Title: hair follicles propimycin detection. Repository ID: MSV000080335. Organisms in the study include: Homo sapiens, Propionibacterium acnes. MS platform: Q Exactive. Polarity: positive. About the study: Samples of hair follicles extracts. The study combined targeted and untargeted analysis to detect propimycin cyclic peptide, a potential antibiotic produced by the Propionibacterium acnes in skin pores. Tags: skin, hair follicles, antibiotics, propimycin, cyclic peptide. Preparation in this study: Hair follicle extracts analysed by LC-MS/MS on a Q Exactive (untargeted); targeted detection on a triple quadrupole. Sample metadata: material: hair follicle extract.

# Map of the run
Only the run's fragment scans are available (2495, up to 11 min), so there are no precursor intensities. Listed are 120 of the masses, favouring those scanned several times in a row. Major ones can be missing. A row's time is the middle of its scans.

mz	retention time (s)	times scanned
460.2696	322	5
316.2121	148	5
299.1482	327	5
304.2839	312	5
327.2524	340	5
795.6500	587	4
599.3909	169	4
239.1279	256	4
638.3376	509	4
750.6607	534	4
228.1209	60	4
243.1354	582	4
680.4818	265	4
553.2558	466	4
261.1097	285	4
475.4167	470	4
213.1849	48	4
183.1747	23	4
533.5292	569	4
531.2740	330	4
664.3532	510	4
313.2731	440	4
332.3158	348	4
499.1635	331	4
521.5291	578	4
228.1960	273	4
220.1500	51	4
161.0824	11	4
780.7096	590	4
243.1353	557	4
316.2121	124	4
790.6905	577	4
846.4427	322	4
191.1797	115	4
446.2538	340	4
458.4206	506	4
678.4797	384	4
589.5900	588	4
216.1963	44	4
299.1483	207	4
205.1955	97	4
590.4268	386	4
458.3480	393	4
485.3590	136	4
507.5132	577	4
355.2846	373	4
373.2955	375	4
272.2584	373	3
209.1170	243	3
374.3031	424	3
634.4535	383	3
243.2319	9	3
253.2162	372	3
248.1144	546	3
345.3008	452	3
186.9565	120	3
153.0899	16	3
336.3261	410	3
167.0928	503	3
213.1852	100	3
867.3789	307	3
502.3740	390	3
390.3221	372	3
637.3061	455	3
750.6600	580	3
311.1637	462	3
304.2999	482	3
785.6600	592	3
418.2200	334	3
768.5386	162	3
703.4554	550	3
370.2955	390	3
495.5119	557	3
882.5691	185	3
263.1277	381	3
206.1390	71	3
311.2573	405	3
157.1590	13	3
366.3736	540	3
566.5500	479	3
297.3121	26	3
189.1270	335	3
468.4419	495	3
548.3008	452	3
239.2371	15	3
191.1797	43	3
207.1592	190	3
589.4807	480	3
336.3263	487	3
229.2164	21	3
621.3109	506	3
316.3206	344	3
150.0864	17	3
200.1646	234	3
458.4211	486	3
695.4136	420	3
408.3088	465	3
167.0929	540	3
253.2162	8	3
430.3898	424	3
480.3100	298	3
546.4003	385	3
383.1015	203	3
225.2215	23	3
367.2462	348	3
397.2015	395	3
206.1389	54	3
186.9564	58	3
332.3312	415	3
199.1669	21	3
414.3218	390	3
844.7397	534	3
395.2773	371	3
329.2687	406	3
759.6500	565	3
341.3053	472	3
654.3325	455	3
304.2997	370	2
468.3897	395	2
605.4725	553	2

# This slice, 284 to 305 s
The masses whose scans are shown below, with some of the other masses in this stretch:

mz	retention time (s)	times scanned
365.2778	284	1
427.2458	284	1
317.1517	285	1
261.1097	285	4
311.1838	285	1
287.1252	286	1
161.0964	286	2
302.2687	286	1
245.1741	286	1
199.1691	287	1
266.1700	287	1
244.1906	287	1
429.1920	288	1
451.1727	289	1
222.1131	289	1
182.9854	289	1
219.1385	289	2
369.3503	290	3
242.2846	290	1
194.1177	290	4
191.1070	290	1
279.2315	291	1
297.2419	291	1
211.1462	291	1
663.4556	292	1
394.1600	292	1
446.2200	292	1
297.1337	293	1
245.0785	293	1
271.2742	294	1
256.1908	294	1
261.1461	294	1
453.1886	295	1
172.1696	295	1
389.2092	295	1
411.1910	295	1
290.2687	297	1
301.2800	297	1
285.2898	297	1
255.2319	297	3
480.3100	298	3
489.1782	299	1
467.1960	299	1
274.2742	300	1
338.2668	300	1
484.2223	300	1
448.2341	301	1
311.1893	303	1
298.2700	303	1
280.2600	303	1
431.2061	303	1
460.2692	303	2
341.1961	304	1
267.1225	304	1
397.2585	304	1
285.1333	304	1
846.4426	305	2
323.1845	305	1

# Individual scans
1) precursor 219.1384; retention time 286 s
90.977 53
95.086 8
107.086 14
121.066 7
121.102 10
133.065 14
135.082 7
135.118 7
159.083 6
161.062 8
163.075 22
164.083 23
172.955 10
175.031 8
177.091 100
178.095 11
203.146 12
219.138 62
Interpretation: The ion is C14H19O2+.
Peak formulas, by exact mass:
95.086 C7H11+
107.086 C8H11+
133.065 C9H9O+ (C5H10O lost)
163.075 C10H11O2+ (C4H8 lost)
164.083 C10H12O2+•
177.091 C11H13O2+ (C3H6 lost)
219.138 precursor

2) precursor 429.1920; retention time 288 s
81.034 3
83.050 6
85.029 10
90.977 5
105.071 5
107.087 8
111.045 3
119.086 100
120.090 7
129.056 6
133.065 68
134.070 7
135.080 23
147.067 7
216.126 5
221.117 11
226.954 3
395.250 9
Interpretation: Tentative composition C24H29O7+.
Peak formulas, by exact mass:
83.050 C5H7O+
85.029 C4H5O2+
105.071 C8H9+
119.086 C9H11+
133.065 C9H9O+
135.080 C9H11O+
221.117 C13H17O3+

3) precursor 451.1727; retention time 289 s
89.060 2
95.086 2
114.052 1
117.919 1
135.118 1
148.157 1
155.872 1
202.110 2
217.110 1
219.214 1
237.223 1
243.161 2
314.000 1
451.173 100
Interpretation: Tentative composition C24H28NaO7+. This ion alone may not settle the call.

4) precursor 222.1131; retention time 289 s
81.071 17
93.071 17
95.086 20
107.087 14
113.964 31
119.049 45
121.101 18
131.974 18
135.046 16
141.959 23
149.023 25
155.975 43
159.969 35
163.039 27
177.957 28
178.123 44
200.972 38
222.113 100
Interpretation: The ion is C12H16NO3+. This scan alone may not settle the call.

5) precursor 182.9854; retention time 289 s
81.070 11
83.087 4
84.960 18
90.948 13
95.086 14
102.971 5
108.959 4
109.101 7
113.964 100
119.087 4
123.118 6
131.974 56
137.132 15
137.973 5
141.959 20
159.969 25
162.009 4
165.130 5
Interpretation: Likely inorganic or metal-containing ion.

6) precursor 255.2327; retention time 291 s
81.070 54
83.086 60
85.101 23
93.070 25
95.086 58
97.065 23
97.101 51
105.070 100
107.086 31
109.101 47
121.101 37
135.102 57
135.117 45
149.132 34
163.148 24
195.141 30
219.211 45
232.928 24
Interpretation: The ion is C16H31O2+. Class: Fatty Acyls.
Peak formulas, by exact mass:
81.070 C6H9+
83.086 C6H11+
85.101 C6H13+
93.070 C7H9+
95.086 C7H11+
97.065 C6H9O+
97.101 C7H13+
105.070 C8H9+
107.086 C8H11+
109.101 C8H13+
219.211 C16H27+ (2 H2O lost)

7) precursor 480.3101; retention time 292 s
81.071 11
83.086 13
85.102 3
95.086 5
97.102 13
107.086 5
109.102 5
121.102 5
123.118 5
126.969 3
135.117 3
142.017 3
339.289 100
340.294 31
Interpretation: lysophosphatidylethanolamine; LPE 18:1; C23H46NO7P; [M+H]+.
Peak formulas, by exact mass:
81.071 C6H9+
83.086 C6H11+
95.086 C7H11+
97.102 C7H13+
107.086 C8H11+
109.102 C8H13+
339.289 C21H39O3+

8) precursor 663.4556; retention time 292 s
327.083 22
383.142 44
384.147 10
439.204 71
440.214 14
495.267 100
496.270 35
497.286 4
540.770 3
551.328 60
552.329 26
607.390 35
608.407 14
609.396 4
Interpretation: Tris(2,4-di-tert-butylphenyl)phosphate, C42H63O4P, [M+H]+, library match (level 2). SMILES CC(C)(C)c1ccc(OP(=O)(Oc2ccc(C(C)(C)C)cc2C(C)(C)C)Oc2ccc(C(C)(C)C)cc2C(C)(C)C)c(C(C)(C)C)c1.
Peak formulas, by exact mass:
383.142 C22H24O4P+
439.204 C26H32O4P+
495.267 C30H40O4P+
551.328 C34H48O4P+
607.390 C38H56O4P+ (C4H8 lost)

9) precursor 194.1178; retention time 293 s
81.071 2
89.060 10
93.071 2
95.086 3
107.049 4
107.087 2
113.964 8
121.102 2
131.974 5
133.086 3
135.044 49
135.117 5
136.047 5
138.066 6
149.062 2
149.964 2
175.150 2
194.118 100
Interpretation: The ion is C11H16NO2+.
Peak formulas, by exact mass:
93.071 C7H9+
95.086 C7H11+ (C4H5NO2 lost)
107.049 C7H7O+ (C4H9NO lost)
135.044 C8H7O2+ (C3H9N lost)
194.118 precursor

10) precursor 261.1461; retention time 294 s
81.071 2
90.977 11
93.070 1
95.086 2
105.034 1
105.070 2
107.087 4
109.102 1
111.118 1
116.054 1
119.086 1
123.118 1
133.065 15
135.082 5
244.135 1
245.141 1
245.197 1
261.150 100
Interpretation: Fragments with one fitting formula: 119.086 C9H11+, 111.118 C8H15+, 105.070 C8H9+, 95.086 C7H11+, 93.070 C7H9+, 81.071 C6H9+. No confident formula. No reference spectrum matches.

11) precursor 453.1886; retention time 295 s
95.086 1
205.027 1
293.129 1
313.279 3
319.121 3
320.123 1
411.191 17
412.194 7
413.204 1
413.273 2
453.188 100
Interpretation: Tentative composition C24H30NaO7+. This ion alone may not settle the call.

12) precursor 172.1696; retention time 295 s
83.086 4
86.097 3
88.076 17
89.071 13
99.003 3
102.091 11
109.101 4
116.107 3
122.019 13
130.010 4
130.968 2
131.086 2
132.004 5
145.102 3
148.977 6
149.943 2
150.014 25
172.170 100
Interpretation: The ion is C10H22NO+.

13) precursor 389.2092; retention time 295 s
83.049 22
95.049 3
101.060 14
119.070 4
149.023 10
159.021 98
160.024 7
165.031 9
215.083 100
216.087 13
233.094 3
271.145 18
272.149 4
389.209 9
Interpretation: [M+H]+ of C19H33O6P; best candidate, uncertain: CC(C)(C)c1ccc(OP(O)OCC(CO)(CO)CO)c(C(C)(C)C)c1. Class: Benzene and substituted derivatives.
Ranked candidates for C19H33O6P [M+H]+:
0.51 CC(C)(C)c1ccc(OP(O)OCC(CO)(CO)CO)c(C(C)(C)C)c1
0.49 something else
Peak formulas, by exact mass:
83.049 C5H7O+
101.060 C5H9O2+
149.023 C8H5O3+
159.021 C6H8O3P+
165.031 C5H10O4P+
215.083 C10H16O3P+
271.145 C14H24O3P+
389.209 precursor

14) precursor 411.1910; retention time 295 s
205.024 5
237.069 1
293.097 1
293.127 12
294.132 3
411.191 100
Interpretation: Appears at about the same time as scan 13, and together they fit one molecule, C19H33O6P, as [M+H]+ there and [M+Na]+ here. So this ion is probably C19H33NaO6P+.
Peak formulas, by exact mass:
205.024 C5H11NaO5P+
293.127 C14H23NaO3P+
411.191 precursor

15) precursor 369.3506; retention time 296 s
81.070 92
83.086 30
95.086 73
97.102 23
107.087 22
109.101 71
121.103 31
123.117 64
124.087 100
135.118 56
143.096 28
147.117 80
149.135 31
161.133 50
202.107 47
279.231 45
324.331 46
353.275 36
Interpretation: Fragments with one fitting formula: 161.133 C12H17+, 147.117 C11H15+, 124.087 C6H10N3+, 109.101 C8H13+, 95.086 C7H11+, 83.086 C6H11+, 81.070 C6H9+. No confident formula. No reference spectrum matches.

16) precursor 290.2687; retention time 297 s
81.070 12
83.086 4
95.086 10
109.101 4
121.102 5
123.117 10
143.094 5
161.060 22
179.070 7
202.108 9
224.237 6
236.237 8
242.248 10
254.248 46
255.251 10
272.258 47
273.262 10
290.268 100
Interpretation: C16H36NO3+; most likely C16H35NO3 as [M+H]+. No structure assigned.
Peak formulas, by exact mass:
81.070 C6H9+
83.086 C6H11+
95.086 C7H11+
109.101 C8H13+
224.237 C15H30N+
236.237 C16H30N+ (3 H2O lost)
242.248 C15H32NO+ (CH4O2 lost)
254.248 C16H32NO+ (2 H2O lost)
272.258 C16H34NO2+ (H2O lost)
290.268 precursor

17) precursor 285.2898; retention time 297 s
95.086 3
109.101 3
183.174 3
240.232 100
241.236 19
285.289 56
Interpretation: [M+H]+ of C17H36N2O; probably N-[3-(Dimethylamino)propyl]dodecanamide, CCCCCCCCCCCC(=O)NCCCN(C)C or a near isomer. Class: Fatty Acyls.
Peak formulas, by exact mass:
240.232 C15H30NO+ (C2H7N lost)
285.289 precursor

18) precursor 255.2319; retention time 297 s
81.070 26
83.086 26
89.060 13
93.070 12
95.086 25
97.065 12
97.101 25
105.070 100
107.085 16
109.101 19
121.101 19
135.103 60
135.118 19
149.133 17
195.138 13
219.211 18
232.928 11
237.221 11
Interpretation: The ion is C16H31O2+.
Peak formulas, by exact mass:
81.070 C6H9+
83.086 C6H11+
93.070 C7H9+
95.086 C7H11+
97.065 C6H9O+
97.101 C7H13+
105.070 C8H9+
107.085 C8H11+
109.101 C8H13+
219.211 C16H27+ (2 H2O lost)
237.221 C16H29O+ (H2O lost)

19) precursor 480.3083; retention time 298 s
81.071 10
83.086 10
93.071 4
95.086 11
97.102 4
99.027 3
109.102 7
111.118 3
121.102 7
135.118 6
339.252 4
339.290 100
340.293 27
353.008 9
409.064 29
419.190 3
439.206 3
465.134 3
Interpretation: Lipid: LPE 18:1 (C23H46NO7P, [M+H]+).
Peak formulas, by exact mass:
81.071 C6H9+
83.086 C6H11+
95.086 C7H11+
109.102 C8H13+
339.290 C21H39O3+

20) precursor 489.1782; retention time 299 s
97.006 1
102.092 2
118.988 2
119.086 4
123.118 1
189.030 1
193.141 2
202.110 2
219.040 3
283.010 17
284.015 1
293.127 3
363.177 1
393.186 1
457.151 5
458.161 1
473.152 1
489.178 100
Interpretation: Precursor loses CH4O to 457.151. Fragments with one fitting formula: 119.086 C9H11+, 102.092 C5H12NO+. No confident formula. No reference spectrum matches.

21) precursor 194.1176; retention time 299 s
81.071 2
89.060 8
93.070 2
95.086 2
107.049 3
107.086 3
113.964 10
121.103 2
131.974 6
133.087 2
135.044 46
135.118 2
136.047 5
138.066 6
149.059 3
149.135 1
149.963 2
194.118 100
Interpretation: The ion is C11H16NO2+.
Ranked candidates for C11H16NO2 [M]+:
0.12 (4-carboxyphenyl)methyl-trimethylazanium, C[N+](C)(C)Cc1ccc(C(=O)O)cc1
0.88 something else
Peak formulas, by exact mass:
93.070 C7H9+
95.086 C7H11+ (C4H5NO2 lost)
107.049 C7H7O+ (C4H9NO lost)
107.086 C8H11+ (C3H5NO2 lost)
135.044 C8H7O2+ (C3H9N lost)
149.059 C9H9O2+ (C2H7N lost)
194.118 precursor

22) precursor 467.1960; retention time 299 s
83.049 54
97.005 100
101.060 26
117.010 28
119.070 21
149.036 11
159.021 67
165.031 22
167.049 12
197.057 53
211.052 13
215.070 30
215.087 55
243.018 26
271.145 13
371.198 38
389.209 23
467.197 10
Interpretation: Fragments with one fitting formula: 119.070 C5H11O3+, 83.049 C5H7O+. No confident formula. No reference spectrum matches.

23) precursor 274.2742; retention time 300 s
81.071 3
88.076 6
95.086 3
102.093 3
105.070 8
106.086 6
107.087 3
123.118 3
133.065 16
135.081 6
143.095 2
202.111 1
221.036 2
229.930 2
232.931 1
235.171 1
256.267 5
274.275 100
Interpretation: The ion is C16H36NO2+.

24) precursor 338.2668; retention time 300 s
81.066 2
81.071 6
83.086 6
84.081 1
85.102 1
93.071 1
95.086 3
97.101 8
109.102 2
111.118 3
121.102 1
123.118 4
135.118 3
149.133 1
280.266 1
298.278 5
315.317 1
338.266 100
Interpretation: C18H37NNaO3+; most likely C18H37NO3 as [M+Na]+. No structure assigned. This ion alone may not settle the call.
Peak formulas, by exact mass:
81.071 C6H9+
83.086 C6H11+
84.081 C5H10N+
85.102 C6H13+
93.071 C7H9+
95.086 C7H11+
97.101 C7H13+
109.102 C8H13+
111.118 C8H15+
149.133 C11H17+
338.266 precursor

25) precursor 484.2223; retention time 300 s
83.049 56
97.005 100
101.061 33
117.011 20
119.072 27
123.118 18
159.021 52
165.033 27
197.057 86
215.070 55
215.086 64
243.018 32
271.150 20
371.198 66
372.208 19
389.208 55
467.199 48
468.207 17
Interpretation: Fragments with one fitting formula: 83.049 C5H7O+. Formula candidates: C24H35N3NaO4S+ 0.08. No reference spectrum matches.

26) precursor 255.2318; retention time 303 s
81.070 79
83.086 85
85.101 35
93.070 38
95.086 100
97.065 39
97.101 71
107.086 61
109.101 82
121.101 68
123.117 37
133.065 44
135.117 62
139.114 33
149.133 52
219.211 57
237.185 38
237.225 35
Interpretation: The ion is C16H31O2+.
Peak formulas, by exact mass:
81.070 C6H9+
83.086 C6H11+
85.101 C6H13+
93.070 C7H9+
95.086 C7H11+
97.065 C6H9O+
97.101 C7H13+
107.086 C8H11+
109.101 C8H13+
219.211 C16H27+ (2 H2O lost)

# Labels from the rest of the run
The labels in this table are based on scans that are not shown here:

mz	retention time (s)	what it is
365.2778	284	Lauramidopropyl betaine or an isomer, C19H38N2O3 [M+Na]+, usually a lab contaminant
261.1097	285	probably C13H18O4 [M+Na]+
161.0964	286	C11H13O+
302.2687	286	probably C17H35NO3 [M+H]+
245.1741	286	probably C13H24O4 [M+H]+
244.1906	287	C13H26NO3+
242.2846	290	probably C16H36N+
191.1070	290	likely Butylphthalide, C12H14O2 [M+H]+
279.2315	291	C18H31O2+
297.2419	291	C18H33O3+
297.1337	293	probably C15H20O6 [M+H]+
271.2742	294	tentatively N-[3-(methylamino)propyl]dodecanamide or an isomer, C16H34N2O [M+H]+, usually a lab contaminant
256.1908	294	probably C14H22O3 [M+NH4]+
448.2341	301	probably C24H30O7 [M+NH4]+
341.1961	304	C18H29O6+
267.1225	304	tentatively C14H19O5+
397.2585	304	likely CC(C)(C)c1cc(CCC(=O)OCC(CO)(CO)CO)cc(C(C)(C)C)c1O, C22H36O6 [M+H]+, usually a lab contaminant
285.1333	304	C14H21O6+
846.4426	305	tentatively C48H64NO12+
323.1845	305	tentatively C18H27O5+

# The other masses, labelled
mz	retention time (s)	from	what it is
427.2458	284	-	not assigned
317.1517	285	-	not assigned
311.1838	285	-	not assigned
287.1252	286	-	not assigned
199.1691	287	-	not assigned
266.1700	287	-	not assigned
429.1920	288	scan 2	tentatively C24H29O7+
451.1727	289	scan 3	tentatively C24H28NaO7+
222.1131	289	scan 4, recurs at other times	probably C12H16NO3+ (perhaps background, or a peak's tail)
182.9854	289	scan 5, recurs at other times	probably an inorganic or metal-containing ion (perhaps background, or a peak's tail)
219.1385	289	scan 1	C14H19O2+
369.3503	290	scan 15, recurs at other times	not assigned (perhaps background, or a peak's tail)
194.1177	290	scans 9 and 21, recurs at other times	C11H16NO2+ (perhaps background, or a peak's tail)
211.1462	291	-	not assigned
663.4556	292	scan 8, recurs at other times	putatively Tris(2,4-di-tert-butylphenyl)phosphate, C42H63O4P [M+H]+, usually a lab contaminant (perhaps background, or a peak's tail)
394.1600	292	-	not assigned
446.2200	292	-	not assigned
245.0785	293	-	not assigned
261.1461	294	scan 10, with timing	probably [M+Na]+ of the molecule that gives 256.1908 (C14H22O3)
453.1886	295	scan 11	tentatively C24H30NaO7+
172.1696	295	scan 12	probably C10H22NO+
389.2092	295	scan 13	tentatively CC(C)(C)c1ccc(OP(O)OCC(CO)(CO)CO)c(C(C)(C)C)c1, C19H33O6P [M+H]+
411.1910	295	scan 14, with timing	probably [M+Na]+ of the molecule that gives 389.2092 (C19H33O6P)
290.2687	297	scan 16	probably C16H35NO3 [M+H]+
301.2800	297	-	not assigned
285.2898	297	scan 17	likely N-[3-(Dimethylamino)propyl]dodecanamide or an isomer, C17H36N2O [M+H]+, usually a lab contaminant
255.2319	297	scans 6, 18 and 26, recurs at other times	C16H31O2+ (perhaps background, or a peak's tail)
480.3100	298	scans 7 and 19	LPE 18:1, C23H46NO7P [M+H]+
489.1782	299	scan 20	not assigned
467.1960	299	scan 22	not assigned
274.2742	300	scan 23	probably C16H36NO2+
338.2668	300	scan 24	probably C18H37NO3 [M+Na]+
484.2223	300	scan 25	not assigned
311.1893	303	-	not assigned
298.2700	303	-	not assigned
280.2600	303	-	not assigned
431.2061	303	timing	probably [M+H]+ of the molecule that gives 448.2341 (C24H30O7)
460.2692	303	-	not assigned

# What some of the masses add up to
- At 294 s, 2 masses probably come from one molecule, C14H22O3: 256.1908 [M+NH4]+ and 261.1461 [M+Na]+.
- At 295 s, 2 masses probably come from one molecule, tentatively CC(C)(C)c1ccc(OP(O)OCC(CO)(CO)CO)c(C(C)(C)C)c1 (C19H33O6P): 389.2092 [M+H]+ and 411.1910 [M+Na]+.
- At 301 s, 2 masses probably come from one molecule, C24H30O7: 448.2341 [M+NH4]+ and 431.2061 [M+H]+.